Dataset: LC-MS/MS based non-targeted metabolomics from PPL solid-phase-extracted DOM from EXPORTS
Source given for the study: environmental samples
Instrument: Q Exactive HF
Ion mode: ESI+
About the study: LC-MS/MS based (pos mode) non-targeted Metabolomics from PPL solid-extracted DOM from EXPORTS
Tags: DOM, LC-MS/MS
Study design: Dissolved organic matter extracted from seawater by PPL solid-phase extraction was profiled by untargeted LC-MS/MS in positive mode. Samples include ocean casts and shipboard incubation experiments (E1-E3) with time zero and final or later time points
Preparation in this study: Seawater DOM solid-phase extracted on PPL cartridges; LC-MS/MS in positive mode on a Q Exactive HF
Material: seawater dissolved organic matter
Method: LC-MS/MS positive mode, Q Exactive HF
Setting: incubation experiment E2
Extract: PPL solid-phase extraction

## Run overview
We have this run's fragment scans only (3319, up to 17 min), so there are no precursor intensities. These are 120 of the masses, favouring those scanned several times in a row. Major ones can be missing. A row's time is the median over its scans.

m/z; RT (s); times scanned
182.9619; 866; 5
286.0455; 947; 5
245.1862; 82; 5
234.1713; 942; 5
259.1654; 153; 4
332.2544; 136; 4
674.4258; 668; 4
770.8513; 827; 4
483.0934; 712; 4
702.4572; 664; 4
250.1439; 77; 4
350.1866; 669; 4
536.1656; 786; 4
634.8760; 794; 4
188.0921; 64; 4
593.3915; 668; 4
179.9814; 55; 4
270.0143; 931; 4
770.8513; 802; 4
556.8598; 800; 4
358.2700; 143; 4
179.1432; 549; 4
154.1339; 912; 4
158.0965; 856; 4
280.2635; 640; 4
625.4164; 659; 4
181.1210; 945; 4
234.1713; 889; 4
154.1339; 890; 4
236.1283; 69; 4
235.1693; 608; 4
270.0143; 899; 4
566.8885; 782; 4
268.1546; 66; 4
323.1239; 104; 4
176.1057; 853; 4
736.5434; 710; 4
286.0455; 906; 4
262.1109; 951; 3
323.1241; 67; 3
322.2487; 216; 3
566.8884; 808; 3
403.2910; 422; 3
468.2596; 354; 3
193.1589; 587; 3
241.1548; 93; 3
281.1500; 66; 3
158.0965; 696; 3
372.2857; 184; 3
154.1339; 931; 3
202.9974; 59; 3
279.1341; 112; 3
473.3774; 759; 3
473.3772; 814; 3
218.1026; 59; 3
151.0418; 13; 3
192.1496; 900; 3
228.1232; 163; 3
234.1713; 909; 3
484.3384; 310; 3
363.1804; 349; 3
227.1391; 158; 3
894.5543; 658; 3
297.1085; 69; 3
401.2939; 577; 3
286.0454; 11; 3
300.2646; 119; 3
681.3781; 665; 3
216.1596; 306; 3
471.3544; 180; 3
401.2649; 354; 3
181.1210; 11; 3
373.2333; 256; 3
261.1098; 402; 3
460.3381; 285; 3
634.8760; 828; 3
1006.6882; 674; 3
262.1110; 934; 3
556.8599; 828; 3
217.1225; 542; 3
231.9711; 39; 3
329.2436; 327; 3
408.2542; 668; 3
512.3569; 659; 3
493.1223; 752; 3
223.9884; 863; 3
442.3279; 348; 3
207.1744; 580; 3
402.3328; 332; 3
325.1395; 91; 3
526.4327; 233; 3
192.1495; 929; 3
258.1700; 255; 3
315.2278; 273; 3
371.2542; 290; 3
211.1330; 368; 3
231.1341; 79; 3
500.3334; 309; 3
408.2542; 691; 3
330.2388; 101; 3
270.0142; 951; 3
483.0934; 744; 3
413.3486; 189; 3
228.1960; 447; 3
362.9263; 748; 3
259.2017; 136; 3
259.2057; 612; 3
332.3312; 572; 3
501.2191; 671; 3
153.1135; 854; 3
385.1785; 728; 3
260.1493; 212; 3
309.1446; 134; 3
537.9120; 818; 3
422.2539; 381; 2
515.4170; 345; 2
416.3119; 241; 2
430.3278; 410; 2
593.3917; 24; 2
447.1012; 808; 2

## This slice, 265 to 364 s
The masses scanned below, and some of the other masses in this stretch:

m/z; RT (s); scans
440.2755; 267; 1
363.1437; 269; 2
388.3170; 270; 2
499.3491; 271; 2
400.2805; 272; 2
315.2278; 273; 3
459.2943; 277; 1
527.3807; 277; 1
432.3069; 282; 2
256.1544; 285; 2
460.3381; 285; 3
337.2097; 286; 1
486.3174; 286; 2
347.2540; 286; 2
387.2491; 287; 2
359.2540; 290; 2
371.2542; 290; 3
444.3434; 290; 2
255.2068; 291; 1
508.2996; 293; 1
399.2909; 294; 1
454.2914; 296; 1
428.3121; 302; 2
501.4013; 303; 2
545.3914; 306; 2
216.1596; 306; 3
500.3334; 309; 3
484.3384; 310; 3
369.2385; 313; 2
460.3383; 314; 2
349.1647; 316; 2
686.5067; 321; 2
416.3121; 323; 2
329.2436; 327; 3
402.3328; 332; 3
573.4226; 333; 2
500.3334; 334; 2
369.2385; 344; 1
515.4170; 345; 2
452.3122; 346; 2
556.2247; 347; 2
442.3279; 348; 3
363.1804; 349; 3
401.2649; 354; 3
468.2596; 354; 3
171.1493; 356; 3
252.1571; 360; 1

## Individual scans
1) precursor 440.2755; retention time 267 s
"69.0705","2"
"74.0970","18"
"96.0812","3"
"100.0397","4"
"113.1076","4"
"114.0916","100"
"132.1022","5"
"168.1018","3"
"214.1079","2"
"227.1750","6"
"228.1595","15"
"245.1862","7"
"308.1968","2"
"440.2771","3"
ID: Likely formula C11H17NO3 ([2M+NH4]+, ion C22H38N3O6+). Another ion of the same compound would help confirm this.
Fragment ions:
74.0970 C4H12N+
100.0397 C4H6NO2+
114.0916 C6H12NO+
132.1022 C6H14NO2+
228.1595 C12H22NO3+
245.1862 C12H25N2O3+ (loss of C10H13NO3)
440.2771 C22H38N3O6+ precursor

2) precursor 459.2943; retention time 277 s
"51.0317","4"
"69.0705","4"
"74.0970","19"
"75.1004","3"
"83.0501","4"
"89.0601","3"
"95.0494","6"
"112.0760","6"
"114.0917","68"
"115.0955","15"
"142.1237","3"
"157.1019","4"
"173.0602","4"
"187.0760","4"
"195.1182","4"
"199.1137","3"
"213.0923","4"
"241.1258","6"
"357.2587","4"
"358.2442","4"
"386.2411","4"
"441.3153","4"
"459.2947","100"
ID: Best ion formula, uncertain: C23H40N4NaO4+. Another ion of the same compound would help confirm this.
Fragment ions:
69.0705 C5H9+
74.0970 C4H12N+
83.0501 C5H7O+
95.0494 C6H7O+
112.0760 C6H10NO+
114.0917 C6H12NO+
142.1237 C8H16NO+
157.1019 C12H13+
173.0602 C11H9O2+
187.0760 C12H11O2+
195.1182 C15H15+
213.0923 C14H13O2+
459.2947 C23H40N4NaO4+ precursor

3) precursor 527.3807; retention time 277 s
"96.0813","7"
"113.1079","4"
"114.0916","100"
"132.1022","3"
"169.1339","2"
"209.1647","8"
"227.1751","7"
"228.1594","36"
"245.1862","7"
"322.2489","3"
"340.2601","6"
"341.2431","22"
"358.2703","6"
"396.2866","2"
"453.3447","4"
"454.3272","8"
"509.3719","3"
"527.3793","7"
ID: Likely formula C27H50N4O6 ([M+H]+, ion C27H51N4O6+). Likely class: Fatty Acyls.
Fragment ions:
96.0813 C6H10N+
113.1079 C6H13N2+
114.0916 C6H12NO+
209.1647 C12H21N2O+
227.1751 C12H23N2O2+
228.1594 C12H22NO3+
245.1862 C12H25N2O3+
340.2601 C18H34N3O3+ (loss of C9H17NO3)
358.2703 C18H36N3O4+ (loss of C9H15NO2)
527.3793 C27H51N4O6+ precursor
Structure candidates for C27H50N4O6 [M+H]+, most likely first:
CCC(=O)NCCCCCC(=O)NCCCCCC(=O)NCCCCCC(=O)NCCCCCC(=O)O (in silico): 22%
none of these: 78%

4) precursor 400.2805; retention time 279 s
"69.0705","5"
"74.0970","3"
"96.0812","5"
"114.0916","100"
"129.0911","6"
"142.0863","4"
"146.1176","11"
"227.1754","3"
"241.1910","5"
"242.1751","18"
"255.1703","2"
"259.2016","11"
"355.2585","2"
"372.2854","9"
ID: Likely formula C20H37N3O5 ([M+H]+, ion C20H38N3O5+).
Fragment ions:
69.0705 C5H9+
96.0812 C6H10N+
114.0916 C6H12NO+
129.0911 C7H13O2+
146.1176 C7H16NO2+
241.1910 C13H25N2O2+ (loss of C7H13NO3)
242.1751 C13H24NO3+ (loss of C7H14N2O2)
259.2016 C13H27N2O3+ (loss of C7H11NO2)
Structure candidates for C20H37N3O5 [M+H]+, most likely first:
COC(=O)CCCCCNC(=O)CCCCCNC(=O)CCCCCNC=O (in silico): 17%
none of these: 83%

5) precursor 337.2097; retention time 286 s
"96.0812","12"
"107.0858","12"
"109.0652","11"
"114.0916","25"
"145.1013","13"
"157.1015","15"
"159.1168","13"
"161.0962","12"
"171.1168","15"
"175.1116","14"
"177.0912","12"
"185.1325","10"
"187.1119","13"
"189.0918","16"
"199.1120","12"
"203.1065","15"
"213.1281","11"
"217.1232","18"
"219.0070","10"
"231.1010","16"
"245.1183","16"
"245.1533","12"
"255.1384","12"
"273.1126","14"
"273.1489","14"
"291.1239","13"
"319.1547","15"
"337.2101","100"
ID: Likely formula C16H30N2O4 ([M+Na]+, ion C16H30N2NaO4+). Likely class: Fatty Acyls. Another ion of the same compound would help confirm this.
Fragment ions:
96.0812 C6H10N+
107.0858 C8H11+
109.0652 C7H9O+
114.0916 C6H12NO+
145.1013 C11H13+
157.1015 C12H13+
159.1168 C12H15+
161.0962 C11H13O+
171.1168 C13H15+
175.1116 C12H15O+
177.0912 C11H13O2+
185.1325 C14H17+
187.1119 C13H15O+
199.1120 C14H15O+
203.1065 C13H15O2+
213.1281 C15H17O+
217.1232 C14H17O2+
337.2101 C16H30N2NaO4+ precursor

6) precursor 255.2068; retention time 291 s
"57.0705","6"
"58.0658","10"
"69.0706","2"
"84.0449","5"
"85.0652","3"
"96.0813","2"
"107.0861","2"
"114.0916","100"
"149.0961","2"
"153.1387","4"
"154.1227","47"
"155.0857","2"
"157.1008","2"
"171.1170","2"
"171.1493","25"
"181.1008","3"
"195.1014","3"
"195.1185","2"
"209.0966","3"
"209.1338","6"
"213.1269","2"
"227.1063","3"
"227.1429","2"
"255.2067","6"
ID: Ion formula C14H27N2O2+; adduct and structure open. Likely class: Fatty Acyls.
Fragment ions:
57.0705 C4H9+ (loss of C10H18N2O2)
58.0658 C3H8N+ (loss of C11H19NO2)
84.0449 C4H6NO+ (loss of C10H21NO)
114.0916 C6H12NO+ (loss of C8H15NO)
154.1227 C9H16NO+ (loss of C5H11NO)
171.1493 C9H19N2O+ (loss of C5H8O)
255.2067 C14H27N2O2+ precursor

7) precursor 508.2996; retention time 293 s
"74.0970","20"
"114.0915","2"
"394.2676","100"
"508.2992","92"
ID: Likely formula C24H43N3O7 ([M+Na]+, ion C24H43N3NaO7+). Likely class: Fatty Acyls. Another ion of the same compound would help confirm this.
Fragment ions:
74.0970 C4H12N+
508.2992 C24H43N3NaO7+ precursor

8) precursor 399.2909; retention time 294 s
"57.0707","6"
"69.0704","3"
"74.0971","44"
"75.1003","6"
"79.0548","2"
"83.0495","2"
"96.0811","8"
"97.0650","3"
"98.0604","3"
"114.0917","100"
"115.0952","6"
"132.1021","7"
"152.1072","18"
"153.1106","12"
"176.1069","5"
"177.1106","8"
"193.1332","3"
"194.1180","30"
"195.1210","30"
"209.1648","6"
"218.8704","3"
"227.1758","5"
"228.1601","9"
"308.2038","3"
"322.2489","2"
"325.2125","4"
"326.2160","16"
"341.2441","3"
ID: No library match. No confident formula. Small ions: 152.1072 C9H14NO+, 132.1021 C6H14NO2+, 114.0917 C6H12NO+, 96.0811 C6H10N+, 74.0971 C4H12N+.

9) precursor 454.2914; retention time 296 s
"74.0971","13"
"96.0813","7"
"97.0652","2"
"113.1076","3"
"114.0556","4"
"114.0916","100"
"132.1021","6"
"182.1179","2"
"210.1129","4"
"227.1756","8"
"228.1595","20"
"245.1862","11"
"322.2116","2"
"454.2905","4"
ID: Best ion formula, uncertain: C23H40N3O6+.
Fragment ions:
74.0971 C4H12N+
96.0813 C6H10N+
114.0556 C5H8NO2+
114.0916 C6H12NO+
132.1021 C6H14NO2+
210.1129 C11H16NO3+
227.1756 C12H23N2O2+
228.1595 C12H22NO3+
245.1862 C12H25N2O3+
454.2905 C23H40N3O6+ precursor

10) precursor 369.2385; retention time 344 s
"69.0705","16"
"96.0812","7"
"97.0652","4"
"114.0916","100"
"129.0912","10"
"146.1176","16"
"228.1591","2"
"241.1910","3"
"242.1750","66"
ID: Best ion formula, uncertain: C19H33N2O5+.
Fragment ions:
69.0705 C5H9+
96.0812 C6H10N+
114.0916 C6H12NO+
129.0912 C7H13O2+
146.1176 C7H16NO2+
242.1750 C13H24NO3+ (loss of C6H9NO2)

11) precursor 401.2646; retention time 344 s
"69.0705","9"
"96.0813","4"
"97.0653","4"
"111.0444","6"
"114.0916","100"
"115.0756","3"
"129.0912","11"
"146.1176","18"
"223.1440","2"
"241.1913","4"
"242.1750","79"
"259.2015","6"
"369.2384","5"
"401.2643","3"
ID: [M+H]+ of C20H36N2O6; a weak lead is COC(=O)CCCCCNC(=O)CCCCC(=O)NCCCCCC(=O)OC or something close to it. Likely class: Fatty Acyls.
Fragment ions:
69.0705 C5H9+
96.0813 C6H10N+
111.0444 C6H7O2+
114.0916 C6H12NO+
129.0912 C7H13O2+
146.1176 C7H16NO2+
241.1913 C13H25N2O2+ (loss of C7H12O4)
242.1750 C13H24NO3+ (loss of C7H13NO3)
259.2015 C13H27N2O3+ (loss of C7H10O3)
369.2384 C19H33N2O5+ (loss of CH4O)
401.2643 C20H37N2O6+ precursor

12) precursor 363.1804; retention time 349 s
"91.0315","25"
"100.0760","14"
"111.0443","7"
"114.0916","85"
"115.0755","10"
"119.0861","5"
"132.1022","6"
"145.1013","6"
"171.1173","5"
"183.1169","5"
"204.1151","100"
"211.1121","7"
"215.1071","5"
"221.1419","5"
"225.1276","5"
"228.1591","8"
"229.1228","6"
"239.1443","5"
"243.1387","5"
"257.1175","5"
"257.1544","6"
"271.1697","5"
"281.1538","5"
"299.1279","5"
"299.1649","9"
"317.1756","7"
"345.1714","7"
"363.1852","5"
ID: Best ion formula, uncertain: C20H27O6+. Much of the strong signal is not assigned to this ion.

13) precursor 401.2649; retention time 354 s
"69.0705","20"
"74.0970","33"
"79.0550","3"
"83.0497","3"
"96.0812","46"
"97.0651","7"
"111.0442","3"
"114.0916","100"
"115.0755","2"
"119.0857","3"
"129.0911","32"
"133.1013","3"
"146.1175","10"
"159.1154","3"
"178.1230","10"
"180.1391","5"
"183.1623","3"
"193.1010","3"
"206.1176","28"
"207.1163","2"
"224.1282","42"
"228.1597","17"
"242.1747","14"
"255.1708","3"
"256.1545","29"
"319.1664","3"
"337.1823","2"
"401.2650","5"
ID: [M+H]+ of C20H36N2O6; best candidate, uncertain: COC(=O)CCCCCNC(=O)CCCCC(=O)NCCCCCC(=O)OC. Likely class: Fatty Acyls.
Fragment ions:
69.0705 C5H9+
74.0970 C4H12N+
96.0812 C6H10N+
97.0651 C6H9O+
114.0916 C6H12NO+
129.0911 C7H13O2+
146.1175 C7H16NO2+
178.1230 C11H16NO+
180.1391 C11H18NO+
206.1176 C12H16NO2+
224.1282 C12H18NO3+ (loss of C8H19NO3)
228.1597 C12H22NO3+ (loss of C8H15NO3)
256.1545 C13H22NO4+ (loss of C7H15NO2)
401.2650 C20H37N2O6+ precursor
Structure candidates for C20H36N2O6 [M+H]+, most likely first:
COC(=O)CCCCCNC(=O)CCCCC(=O)NCCCCCC(=O)OC: 60%
none of these: 40%

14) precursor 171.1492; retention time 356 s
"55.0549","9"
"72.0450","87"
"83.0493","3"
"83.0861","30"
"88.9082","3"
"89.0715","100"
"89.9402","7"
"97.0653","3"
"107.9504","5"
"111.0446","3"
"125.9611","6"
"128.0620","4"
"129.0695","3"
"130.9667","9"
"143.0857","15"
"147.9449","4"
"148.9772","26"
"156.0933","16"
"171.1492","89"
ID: [M+H]+ of C9H18N2O; best candidate, uncertain: 3-Cyclohexyl-1,1-dimethylurea, CN(C)C(=O)NC1CCCCC1.
Fragment ions:
55.0549 C4H7+ (loss of C5H12N2O)
72.0450 C3H6NO+ (loss of C6H13N)
83.0861 C6H11+ (loss of C3H8N2O)
89.0715 C3H9N2O+ (loss of C6H10)
171.1492 C9H19N2O+ precursor
Structure candidates for C9H18N2O [M+H]+, most likely first:
3-Cyclohexyl-1,1-dimethylurea, CN(C)C(=O)NC1CCCCC1: 55%
none of these: 45%

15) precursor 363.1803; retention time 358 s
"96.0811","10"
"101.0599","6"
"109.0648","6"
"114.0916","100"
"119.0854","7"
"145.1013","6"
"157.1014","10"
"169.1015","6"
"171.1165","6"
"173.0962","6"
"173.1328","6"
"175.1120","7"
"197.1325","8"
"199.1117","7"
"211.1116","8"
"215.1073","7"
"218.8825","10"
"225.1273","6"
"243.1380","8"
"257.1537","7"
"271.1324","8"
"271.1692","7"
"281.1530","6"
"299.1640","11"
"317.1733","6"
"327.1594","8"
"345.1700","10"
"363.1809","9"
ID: Likely formula C20H26O6 ([M+H]+, ion C20H27O6+). Much of the strong signal is not assigned to this ion.

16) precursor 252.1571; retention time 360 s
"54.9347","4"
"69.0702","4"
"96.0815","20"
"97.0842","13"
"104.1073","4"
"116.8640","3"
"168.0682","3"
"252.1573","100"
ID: Ion formula C12H23NNaO3+; adduct and structure open. Another ion of the same compound would help confirm this.
Fragment ions:
69.0702 C5H9+ (loss of C7H14NNaO3)
96.0815 C6H10N+ (loss of C6H13NaO3)
104.1073 C5H14NO+ (loss of C7H9NaO2)
252.1573 C12H23NNaO3+ precursor

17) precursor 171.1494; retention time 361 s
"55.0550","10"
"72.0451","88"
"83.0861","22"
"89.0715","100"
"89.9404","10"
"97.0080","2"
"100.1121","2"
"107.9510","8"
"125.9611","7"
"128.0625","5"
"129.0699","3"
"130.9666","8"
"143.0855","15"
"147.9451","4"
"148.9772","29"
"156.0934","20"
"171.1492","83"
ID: [M+H]+ of C9H18N2O; best candidate, uncertain: 3-Cyclohexyl-1,1-dimethylurea, CN(C)C(=O)NC1CCCCC1.
Fragment ions:
55.0550 C4H7+ (loss of C5H12N2O)
72.0451 C3H6NO+ (loss of C6H13N)
83.0861 C6H11+ (loss of C3H8N2O)
89.0715 C3H9N2O+ (loss of C6H10)
171.1492 C9H19N2O+ precursor
Structure candidates for C9H18N2O [M+H]+, most likely first:
3-Cyclohexyl-1,1-dimethylurea, CN(C)C(=O)NC1CCCCC1: 55%
none of these: 45%

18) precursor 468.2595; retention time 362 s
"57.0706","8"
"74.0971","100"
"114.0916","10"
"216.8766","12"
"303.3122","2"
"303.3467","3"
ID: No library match. Ranked ion formulas (unconfirmed): C24H38NO8+, score 0.48. Small ions: 114.0916 C6H12NO+, 74.0971 C4H12N+.

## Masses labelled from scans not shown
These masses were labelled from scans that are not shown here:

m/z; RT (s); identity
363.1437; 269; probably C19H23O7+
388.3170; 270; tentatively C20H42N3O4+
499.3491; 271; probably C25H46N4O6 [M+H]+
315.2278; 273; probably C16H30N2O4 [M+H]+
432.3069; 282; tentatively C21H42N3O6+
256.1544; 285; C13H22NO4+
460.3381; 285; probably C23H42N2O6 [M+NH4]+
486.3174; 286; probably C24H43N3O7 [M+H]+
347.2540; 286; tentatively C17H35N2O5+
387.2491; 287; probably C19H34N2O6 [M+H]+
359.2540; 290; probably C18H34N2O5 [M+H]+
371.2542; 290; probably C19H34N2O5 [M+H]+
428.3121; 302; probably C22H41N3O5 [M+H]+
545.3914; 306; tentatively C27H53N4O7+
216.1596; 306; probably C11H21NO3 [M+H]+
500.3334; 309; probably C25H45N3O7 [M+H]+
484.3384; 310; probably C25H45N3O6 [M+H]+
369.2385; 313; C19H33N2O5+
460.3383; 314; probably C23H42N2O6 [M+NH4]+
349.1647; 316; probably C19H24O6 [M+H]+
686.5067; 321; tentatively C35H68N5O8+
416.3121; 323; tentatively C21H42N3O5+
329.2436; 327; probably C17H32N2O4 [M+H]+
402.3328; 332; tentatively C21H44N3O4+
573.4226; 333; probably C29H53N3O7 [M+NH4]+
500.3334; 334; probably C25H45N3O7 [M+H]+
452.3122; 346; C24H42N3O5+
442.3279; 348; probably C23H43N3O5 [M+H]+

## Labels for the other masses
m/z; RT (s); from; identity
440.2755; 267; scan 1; probably C11H17NO3 [2M+NH4]+
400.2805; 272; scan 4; probably C20H37N3O5 [M+H]+
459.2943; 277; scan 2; tentatively C23H40N4NaO4+
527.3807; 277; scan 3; probably C27H50N4O6 [M+H]+
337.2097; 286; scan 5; probably C16H30N2O4 [M+Na]+
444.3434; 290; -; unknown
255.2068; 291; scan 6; C14H27N2O2+
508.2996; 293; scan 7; probably C24H43N3O7 [M+Na]+
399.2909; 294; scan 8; unknown
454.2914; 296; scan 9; tentatively C23H40N3O6+
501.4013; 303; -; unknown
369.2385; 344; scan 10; tentatively C19H33N2O5+
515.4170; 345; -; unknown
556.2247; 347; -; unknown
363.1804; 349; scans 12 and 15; probably C20H26O6 [M+H]+ (the spectrum may be mixed)
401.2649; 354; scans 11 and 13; tentatively COC(=O)CCCCCNC(=O)CCCCC(=O)NCCCCCC(=O)OC or an isomer, C20H36N2O6 [M+H]+, usually a lab contaminant
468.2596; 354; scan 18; unknown
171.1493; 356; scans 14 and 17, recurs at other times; tentatively 3-Cyclohexyl-1,1-dimethylurea, C9H18N2O [M+H]+ (perhaps background, or a peak's tail)
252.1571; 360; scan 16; probably C12H23NNaO3+